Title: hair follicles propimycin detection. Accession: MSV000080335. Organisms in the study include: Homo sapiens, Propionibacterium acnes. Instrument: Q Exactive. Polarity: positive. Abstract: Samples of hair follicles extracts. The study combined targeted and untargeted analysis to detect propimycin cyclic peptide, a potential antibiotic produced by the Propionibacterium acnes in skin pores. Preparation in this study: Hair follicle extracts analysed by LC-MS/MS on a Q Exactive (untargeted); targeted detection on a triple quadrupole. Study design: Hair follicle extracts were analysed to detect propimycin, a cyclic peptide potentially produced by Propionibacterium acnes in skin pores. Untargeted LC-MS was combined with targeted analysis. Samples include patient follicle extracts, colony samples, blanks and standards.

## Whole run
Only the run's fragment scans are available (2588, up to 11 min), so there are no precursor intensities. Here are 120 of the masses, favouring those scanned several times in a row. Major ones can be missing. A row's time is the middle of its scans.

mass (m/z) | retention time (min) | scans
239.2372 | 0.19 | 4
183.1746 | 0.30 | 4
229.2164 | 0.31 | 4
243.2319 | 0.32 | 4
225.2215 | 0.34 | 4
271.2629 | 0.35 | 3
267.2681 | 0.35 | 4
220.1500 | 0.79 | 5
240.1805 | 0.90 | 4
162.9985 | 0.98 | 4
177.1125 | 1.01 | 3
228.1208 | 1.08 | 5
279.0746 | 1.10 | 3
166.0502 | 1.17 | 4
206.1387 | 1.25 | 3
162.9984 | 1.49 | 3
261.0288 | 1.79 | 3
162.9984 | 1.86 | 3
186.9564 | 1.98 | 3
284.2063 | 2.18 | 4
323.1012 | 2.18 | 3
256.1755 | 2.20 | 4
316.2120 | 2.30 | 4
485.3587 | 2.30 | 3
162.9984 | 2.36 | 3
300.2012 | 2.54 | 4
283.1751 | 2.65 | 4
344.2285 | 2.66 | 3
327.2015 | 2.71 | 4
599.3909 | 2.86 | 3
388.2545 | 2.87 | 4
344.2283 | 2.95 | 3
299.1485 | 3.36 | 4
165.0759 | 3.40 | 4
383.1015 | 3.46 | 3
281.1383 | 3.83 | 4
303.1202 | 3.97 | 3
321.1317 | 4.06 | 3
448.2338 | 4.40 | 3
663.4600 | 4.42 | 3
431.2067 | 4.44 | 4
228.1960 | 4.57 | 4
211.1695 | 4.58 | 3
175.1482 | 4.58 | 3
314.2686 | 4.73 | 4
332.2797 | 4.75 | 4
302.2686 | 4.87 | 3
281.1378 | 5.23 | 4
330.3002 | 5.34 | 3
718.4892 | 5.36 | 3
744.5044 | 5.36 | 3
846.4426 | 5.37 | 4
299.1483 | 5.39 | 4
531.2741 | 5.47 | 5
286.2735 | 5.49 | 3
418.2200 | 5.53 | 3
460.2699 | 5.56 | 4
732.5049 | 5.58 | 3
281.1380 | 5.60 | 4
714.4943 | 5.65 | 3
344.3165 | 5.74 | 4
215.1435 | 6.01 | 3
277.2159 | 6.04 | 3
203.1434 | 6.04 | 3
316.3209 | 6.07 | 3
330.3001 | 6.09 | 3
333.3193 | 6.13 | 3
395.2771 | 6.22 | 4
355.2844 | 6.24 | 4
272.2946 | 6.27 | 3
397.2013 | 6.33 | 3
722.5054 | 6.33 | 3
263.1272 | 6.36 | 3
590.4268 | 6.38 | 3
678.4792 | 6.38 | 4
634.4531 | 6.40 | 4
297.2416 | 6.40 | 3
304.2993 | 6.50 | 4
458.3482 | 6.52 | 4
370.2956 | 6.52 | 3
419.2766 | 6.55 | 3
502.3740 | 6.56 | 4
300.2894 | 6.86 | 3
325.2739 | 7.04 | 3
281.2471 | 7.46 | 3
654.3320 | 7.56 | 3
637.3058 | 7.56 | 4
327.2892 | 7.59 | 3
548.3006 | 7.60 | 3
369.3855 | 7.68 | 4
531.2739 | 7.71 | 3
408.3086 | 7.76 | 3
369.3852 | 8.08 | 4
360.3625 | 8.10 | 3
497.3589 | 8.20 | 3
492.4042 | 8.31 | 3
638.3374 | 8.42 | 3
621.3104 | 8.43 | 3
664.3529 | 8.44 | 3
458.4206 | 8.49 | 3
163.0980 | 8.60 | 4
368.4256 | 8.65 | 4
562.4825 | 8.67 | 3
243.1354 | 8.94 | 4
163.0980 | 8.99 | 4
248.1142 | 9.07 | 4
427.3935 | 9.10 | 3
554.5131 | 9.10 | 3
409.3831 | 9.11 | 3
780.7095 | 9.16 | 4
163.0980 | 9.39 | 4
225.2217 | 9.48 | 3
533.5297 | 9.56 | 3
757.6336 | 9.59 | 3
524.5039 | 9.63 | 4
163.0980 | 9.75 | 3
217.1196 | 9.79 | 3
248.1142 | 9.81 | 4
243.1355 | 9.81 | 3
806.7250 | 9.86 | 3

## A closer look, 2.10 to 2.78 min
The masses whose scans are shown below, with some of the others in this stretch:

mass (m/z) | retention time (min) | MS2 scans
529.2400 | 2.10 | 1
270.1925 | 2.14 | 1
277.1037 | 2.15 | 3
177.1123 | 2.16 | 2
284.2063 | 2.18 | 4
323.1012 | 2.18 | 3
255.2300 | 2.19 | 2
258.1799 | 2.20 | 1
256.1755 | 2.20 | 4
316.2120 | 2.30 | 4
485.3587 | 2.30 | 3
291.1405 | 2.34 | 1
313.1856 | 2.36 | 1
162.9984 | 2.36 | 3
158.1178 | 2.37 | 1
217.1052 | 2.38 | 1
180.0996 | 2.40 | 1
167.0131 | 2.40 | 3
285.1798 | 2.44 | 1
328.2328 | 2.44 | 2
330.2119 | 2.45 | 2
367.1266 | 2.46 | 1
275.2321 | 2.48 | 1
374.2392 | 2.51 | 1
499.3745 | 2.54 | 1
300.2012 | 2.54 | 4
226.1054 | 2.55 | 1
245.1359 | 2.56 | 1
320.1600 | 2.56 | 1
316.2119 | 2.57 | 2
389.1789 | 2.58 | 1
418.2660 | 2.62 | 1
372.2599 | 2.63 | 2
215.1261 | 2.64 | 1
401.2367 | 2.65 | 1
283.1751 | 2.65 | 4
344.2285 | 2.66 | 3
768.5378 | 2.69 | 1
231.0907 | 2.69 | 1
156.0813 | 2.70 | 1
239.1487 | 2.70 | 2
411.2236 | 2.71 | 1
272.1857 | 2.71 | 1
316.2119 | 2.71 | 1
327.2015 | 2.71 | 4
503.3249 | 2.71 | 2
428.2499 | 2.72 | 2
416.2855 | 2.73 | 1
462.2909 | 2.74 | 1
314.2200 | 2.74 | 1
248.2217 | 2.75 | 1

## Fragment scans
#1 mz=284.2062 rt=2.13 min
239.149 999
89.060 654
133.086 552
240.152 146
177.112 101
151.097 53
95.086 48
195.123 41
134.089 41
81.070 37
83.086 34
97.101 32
Tentatively 3,6,9,12,15-Pentaoxaheptadecan-1-ol, CCOCCOCCOCCOCCOCCO (C12H26O6, [M+NH4]+). (p = 0.54). Likely class: Organooxygen compounds.
Fragment ions:
89.060 C4H9O2+
95.086 C7H11+
133.086 C6H13O3+
151.097 C6H15O4+ loss of C6H15NO2
195.123 C8H19O5+ loss of C4H11NO
239.149 C10H23O6+ loss of C2H7N
Candidates for C12H26O6 [M+NH4]+, with the chance of each:
3,6,9,12,15-Pentaoxaheptadecan-1-ol, CCOCCOCCOCCOCCOCCO 54%
other 46%

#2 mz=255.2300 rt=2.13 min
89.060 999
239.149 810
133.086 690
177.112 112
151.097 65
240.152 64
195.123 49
Small ions: 89.060 C4H9O2+. Commonly read as 89.060 (polyethylene glycol unit), though other structures fit. Formula: undetermined. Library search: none.

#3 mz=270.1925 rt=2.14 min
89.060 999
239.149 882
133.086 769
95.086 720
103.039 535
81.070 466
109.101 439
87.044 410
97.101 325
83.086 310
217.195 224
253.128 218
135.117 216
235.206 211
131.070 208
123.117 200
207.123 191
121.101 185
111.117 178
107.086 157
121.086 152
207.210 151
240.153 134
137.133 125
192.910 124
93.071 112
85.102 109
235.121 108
Small ions: 137.133 C10H17+, 111.117 C8H15+, 109.101 C8H13+, 107.086 C8H11+, 97.101 C7H13+, 95.086 C7H11+, 83.086 C6H11+, 81.070 C6H9+. Formula: undetermined. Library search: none.

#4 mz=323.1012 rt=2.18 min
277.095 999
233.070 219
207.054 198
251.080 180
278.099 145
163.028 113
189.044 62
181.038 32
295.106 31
Likely metal adduct ion. (p = 0.51)

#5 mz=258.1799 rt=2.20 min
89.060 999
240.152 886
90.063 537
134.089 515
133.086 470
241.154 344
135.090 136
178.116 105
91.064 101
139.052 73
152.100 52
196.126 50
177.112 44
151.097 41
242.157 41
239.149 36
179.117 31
Small ions: 133.086 C6H13O3+, 89.060 C4H9O2+. Commonly read as 133.086 (polyethylene glycol unit), 89.060 (polyethylene glycol unit), though other structures fit. Formula: undetermined. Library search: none.

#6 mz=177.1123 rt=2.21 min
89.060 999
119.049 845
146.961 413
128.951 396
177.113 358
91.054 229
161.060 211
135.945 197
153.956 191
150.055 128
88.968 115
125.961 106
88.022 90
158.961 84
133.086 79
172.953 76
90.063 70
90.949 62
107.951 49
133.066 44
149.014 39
Tentative composition C8H17O4+. Much of the strong signal is not assigned to this ion.

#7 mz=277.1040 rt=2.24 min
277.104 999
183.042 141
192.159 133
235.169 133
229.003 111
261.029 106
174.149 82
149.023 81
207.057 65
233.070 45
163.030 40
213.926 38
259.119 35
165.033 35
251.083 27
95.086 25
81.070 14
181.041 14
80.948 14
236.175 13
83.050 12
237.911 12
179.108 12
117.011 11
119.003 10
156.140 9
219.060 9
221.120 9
Small ions: 95.086 C7H11+, 83.050 C5H7O+, 81.070 C6H9+. Formula: undetermined. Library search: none.

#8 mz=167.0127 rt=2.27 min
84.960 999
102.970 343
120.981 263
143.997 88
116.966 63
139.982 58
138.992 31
Likely inorganic or metal-containing ion. (p = 0.80)

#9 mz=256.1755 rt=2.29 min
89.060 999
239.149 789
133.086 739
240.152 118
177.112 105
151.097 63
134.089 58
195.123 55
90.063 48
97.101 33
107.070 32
[M+NH4]+ of C10H22O6, probably pentaethylene glycol, OCCOCCOCCOCCOCCO. (p = 0.79). Likely class: Organooxygen compounds.
Fragment ions:
89.060 C4H9O2+ (*CCOCCO)
133.086 C6H13O3+ (*CCOCCOCCO)
151.097 C6H15O4+ (*OCCOCCOCCO)
177.112 C8H17O4+ (*CCOCCOCCOCCO)
195.123 C8H19O5+ (*OCCOCCOCCOCCO)
239.149 C10H23O6+ loss of NH3
Candidates for C10H22O6 [M+NH4]+, with the chance of each:
pentaethylene glycol, OCCOCCOCCOCCOCCO 79%
other 21%

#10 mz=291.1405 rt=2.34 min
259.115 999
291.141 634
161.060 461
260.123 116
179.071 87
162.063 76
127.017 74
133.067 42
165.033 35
Precursor loses CH4O to 259.115. Formula candidates: C17H23O2S+ 0.51. The first would be C17H22O2S as [M+H]+. Assuming C17H23O2S+: fragment formulas: 259.115 C16H19OS+, 161.060 C10H9O2+. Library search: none.

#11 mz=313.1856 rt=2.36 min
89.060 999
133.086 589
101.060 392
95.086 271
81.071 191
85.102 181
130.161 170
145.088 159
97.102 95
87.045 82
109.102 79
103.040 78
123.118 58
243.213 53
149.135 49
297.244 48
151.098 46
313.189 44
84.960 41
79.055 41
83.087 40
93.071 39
Ion C13H29O8+, likely [M+H]+ of C13H28O8; structure open. (p = 0.73). Likely class: Glycerolipids.
Fragment ions:
79.055 C6H7+
81.071 C6H9+
87.045 C4H7O2+
89.060 C4H9O2+
95.086 C7H11+
97.102 C7H13+
101.060 C5H9O2+
103.040 C4H7O3+
133.086 C6H13O3+ loss of C7H16O5
313.189 C13H29O8+ precursor
Candidates for C13H28O8 [M+H]+, with the chance of each:
OCCOCCOCCOCC(O)COCCOCCO (in silico) 13%
pentaerythritol ethoxylate (3/4 EO/OH), OCCOCC(COCCO)(COCCO)COCCO 4%
OCCOCCOCCOCOCCOCCOCCO 3%
other 80%

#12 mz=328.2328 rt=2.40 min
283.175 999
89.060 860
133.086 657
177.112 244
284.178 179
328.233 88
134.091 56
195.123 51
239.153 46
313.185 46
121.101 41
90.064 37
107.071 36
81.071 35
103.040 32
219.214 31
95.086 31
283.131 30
Tentatively CCOCCOCCOCCOCCOCCOCCO (C14H30O7, [M+NH4]+). (p = 0.61).
Fragment ions:
89.060 C4H9O2+
133.086 C6H13O3+
177.112 C8H17O4+
195.123 C8H19O5+ loss of C6H15NO2
283.175 C12H27O7+ loss of C2H7N
328.233 C14H34NO7+ precursor
Candidates for C14H30O7 [M+NH4]+, with the chance of each:
CCOCCOCCOCCOCCOCCOCCO 61%
other 39%

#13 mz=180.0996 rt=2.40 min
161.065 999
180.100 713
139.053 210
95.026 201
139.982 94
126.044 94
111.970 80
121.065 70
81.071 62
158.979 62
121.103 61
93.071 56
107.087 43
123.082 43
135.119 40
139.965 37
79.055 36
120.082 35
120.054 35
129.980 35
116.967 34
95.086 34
Composition C8H15NNaO2+; not identified further. Another ion of the same compound would help confirm this. Much of the strong signal is not assigned to this ion.

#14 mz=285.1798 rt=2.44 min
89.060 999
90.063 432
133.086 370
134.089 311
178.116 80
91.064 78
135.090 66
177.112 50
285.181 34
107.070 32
Small ions: 133.086 C6H13O3+, 89.060 C4H9O2+. Commonly read as 133.086 (polyethylene glycol unit), 89.060 (polyethylene glycol unit), though other structures fit. Formula: undetermined. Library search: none.

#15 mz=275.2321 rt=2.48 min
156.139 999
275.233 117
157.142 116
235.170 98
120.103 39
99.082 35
Ion C14H31N2O3+, likely [M]+ of C14H31N2O3; structure open. (p = 0.77).
Fragment ions:
156.139 C9H18NO+ loss of C5H13NO2
275.233 C14H31N2O3+ precursor
Candidates for C14H31N2O3 [M]+, with the chance of each:
CCCCCC(=O)NCCC[N+](C)(C)CC(O)CO (in silico) 21%
other 79%

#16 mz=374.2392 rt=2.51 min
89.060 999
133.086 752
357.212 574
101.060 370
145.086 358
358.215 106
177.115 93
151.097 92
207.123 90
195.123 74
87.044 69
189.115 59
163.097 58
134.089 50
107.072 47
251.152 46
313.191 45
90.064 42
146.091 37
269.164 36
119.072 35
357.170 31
Tentatively 1,3-bis[2-[2-(2-hydroxyethoxy)ethoxy]ethoxy]propan-2-ol, OCCOCCOCCOCC(O)COCCOCCOCCO or a related isomer (C15H32O9, [M+NH4]+). (p = 0.50). Likely class: Glycerolipids.
Fragment ions:
87.044 C4H7O2+
89.060 C4H9O2+
101.060 C5H9O2+
133.086 C6H13O3+
145.086 C7H13O3+
151.097 C6H15O4+
163.097 C7H15O4+
195.123 C8H19O5+ loss of C7H17NO4
357.212 C15H33O9+ loss of NH3
Candidates for C15H32O9 [M+NH4]+, with the chance of each:
1,3-bis[2-[2-(2-hydroxyethoxy)ethoxy]ethoxy]propan-2-ol, OCCOCCOCCOCC(O)COCCOCCOCCO 32%
OCCOCCOCC(COCCOCCO)OCCOCCO 7%
OCCOCCOCCOCCOCCOCCOCC(O)CO 4%
other 57%

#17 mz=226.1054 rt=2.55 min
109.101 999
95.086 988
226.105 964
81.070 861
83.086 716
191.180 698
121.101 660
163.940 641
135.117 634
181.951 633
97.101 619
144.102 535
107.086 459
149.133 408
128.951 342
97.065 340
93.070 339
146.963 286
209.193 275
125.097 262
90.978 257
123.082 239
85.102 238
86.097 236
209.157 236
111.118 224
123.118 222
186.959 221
Small ions: 144.102 C7H14NO2+, 97.101 C7H13+, 97.065 C6H9O+, 95.086 C7H11+, 86.097 C5H12N+, 83.086 C6H11+, 81.070 C6H9+. Commonly read as 86.097 (leucine or isoleucine immonium), though other structures fit. Formula: undetermined. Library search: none.

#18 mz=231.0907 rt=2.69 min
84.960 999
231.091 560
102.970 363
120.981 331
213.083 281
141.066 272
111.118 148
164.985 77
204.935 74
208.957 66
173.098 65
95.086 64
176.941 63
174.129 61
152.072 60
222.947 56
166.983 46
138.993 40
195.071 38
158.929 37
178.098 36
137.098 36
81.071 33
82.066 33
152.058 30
Probably not a sample metabolite as such: calcium adduct ion, CaC9H19O4+. (p = 0.54)

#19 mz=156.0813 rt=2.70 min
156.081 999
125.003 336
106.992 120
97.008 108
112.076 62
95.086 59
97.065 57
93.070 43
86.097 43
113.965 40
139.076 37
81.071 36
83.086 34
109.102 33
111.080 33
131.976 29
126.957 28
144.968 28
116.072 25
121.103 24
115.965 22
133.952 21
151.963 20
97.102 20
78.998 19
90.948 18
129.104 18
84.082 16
Precursor loses C3H9N to 97.008. Formula: undetermined. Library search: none.

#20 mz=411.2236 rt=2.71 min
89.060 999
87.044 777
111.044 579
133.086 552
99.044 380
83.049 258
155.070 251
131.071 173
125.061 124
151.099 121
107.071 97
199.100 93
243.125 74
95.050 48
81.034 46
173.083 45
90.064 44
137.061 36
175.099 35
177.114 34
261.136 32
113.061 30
Ion C18H35O10+, likely [M+H]+ of C18H34O10; structure open. (p = 0.88).
Fragment ions:
81.034 C5H5O+
83.049 C5H7O+
87.044 C4H7O2+
89.060 C4H9O2+
95.050 C6H7O+
99.044 C5H7O2+
111.044 C6H7O2+
131.071 C6H11O3+
133.086 C6H13O3+
155.070 C8H11O3+
Candidates for C18H34O10 [M+H]+, with the chance of each:
OCCOCCOCCOC1COC2C(OCCOCCOCCO)COC12 (in silico) 10%
other 90%

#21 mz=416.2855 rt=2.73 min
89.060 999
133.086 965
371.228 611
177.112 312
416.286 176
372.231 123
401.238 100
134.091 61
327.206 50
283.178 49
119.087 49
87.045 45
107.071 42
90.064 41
Ion C18H42NO9+, likely [M+NH4]+ of C18H38O9; structure open. (p = 0.84).
Fragment ions:
87.045 C4H7O2+
89.060 C4H9O2+
107.071 C4H11O3+
133.086 C6H13O3+
177.112 C8H17O4+
371.228 C16H35O9+ loss of C2H7N
416.286 C18H42NO9+ precursor
Candidates for C18H38O9 [M+NH4]+, with the chance of each:
3,6,9,12,15,18,21,24-octaoxahexacosan-1-ol, CCOCCOCCOCCOCCOCCOCCOCCOCCO 41%
other 59%

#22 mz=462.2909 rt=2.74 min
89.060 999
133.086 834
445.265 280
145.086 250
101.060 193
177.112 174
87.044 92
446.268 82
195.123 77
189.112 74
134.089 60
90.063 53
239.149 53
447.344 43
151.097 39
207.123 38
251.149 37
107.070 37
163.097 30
Ion C19H44NO11+, likely [M+NH4]+ of C19H40O11; structure open. (p = 0.95).
Fragment ions:
87.044 C4H7O2+
89.060 C4H9O2+
101.060 C5H9O2+
133.086 C6H13O3+
145.086 C7H13O3+
177.112 C8H17O4+
189.112 C9H17O4+
195.123 C8H19O5+
239.149 C10H23O6+
445.265 C19H41O11+ loss of NH3
Candidates for C19H40O11 [M+NH4]+, with the chance of each:
OCCOCCOCCOCCOCCOCCOCCOCCOCC(O)CO (in silico) 8%
OCCOCCOCCOCCOCCOCCOCCOCCOCCOCO 3%
other 89%

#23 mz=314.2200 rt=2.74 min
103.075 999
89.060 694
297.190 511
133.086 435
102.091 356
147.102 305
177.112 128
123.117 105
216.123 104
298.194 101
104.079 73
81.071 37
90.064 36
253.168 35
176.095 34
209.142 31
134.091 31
Small ions: 103.075 C5H11O2+, 102.091 C5H12NO+, 89.060 C4H9O2+. Commonly read as 89.060 (polyethylene glycol unit), though other structures fit. Formula: undetermined. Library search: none.

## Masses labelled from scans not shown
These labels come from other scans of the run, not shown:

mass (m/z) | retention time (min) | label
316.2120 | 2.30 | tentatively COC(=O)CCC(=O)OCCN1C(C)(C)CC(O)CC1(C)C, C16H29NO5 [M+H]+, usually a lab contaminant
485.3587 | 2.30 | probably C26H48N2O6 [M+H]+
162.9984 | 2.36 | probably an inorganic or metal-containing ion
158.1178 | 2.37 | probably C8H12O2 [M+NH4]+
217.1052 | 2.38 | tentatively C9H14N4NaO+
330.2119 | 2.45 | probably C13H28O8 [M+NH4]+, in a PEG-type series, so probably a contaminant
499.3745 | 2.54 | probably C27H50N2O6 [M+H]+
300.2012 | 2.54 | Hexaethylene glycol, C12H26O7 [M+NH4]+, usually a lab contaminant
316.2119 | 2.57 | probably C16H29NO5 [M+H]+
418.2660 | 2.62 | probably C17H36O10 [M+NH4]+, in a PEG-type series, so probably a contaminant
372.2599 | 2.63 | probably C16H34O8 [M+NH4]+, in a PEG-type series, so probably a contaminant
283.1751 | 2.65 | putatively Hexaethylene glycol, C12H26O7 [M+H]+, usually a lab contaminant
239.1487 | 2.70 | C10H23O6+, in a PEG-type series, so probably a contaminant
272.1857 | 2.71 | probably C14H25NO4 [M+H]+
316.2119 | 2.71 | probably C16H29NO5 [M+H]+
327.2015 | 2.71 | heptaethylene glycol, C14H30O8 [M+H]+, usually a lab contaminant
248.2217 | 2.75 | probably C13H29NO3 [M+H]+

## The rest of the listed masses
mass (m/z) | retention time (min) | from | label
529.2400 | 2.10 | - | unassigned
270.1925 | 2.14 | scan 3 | unassigned
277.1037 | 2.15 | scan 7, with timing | probably [M+K]+ of the molecule that gives 256.1755 (likely pentaethylene glycol), usually a lab contaminant
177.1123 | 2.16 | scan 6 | tentatively C8H17O4+ (the spectrum may be mixed)
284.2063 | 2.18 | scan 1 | tentatively 3,6,9,12,15-Pentaoxaheptadecan-1-ol, C12H26O6 [M+NH4]+, usually a lab contaminant
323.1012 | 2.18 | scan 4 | probably a metal adduct ion
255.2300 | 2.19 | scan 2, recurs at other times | unassigned (perhaps background, or a peak's tail)
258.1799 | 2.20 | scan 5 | unassigned
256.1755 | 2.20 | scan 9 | likely pentaethylene glycol, C10H22O6 [M+NH4]+, usually a lab contaminant
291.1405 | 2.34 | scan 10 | unassigned
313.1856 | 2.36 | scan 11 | probably C13H28O8 [M+H]+
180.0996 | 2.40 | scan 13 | probably C8H15NNaO2+ (the spectrum may be mixed)
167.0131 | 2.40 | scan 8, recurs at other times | probably an inorganic or metal-containing ion (perhaps background, or a peak's tail)
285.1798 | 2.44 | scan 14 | unassigned
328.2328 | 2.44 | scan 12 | tentatively CCOCCOCCOCCOCCOCCOCCO, C14H30O7 [M+NH4]+, usually a lab contaminant
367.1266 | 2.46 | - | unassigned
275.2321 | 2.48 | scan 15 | probably C14H31N2O3 [M]+
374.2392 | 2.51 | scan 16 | tentatively 1,3-bis[2-[2-(2-hydroxyethoxy)ethoxy]ethoxy]propan-2-ol or an isomer, C15H32O9 [M+NH4]+, usually a lab contaminant
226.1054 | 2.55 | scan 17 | unassigned
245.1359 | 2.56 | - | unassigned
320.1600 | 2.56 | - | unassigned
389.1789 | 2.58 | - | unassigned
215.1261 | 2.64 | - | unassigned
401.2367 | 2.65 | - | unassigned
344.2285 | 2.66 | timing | probably [M+NH4]+ of the molecule that gives 327.2015 (heptaethylene glycol), usually a lab contaminant
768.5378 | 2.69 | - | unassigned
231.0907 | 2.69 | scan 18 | probably a calcium adduct ion
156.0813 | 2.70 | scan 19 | unassigned
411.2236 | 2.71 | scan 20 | probably C18H34O10 [M+H]+, in a PEG-type series, so probably a contaminant
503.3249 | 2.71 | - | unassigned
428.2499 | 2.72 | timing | probably [M+NH4]+ of the molecule that gives 411.2236 (C18H34O10), in a PEG-type series, so probably a contaminant
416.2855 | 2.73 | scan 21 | probably C18H38O9 [M+NH4]+, in a PEG-type series, so probably a contaminant
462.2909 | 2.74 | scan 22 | probably C19H40O11 [M+NH4]+, in a PEG-type series, so probably a contaminant
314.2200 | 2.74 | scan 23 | unassigned

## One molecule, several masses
- At 2.20 min, 2 masses probably come from one molecule, likely pentaethylene glycol (C10H22O6), usually a lab contaminant: 256.1755 [M+NH4]+ and 277.1037 [M+K]+.
- At 2.71 min, 2 masses probably come from one molecule, C18H34O10, in a PEG-type series, so probably a contaminant: 411.2236 [M+H]+ and 428.2499 [M+NH4]+.
- At 2.71 min, 2 masses probably come from one molecule, heptaethylene glycol (C14H30O8), usually a lab contaminant: 327.2015 [M+H]+ and 344.2285 [M+NH4]+.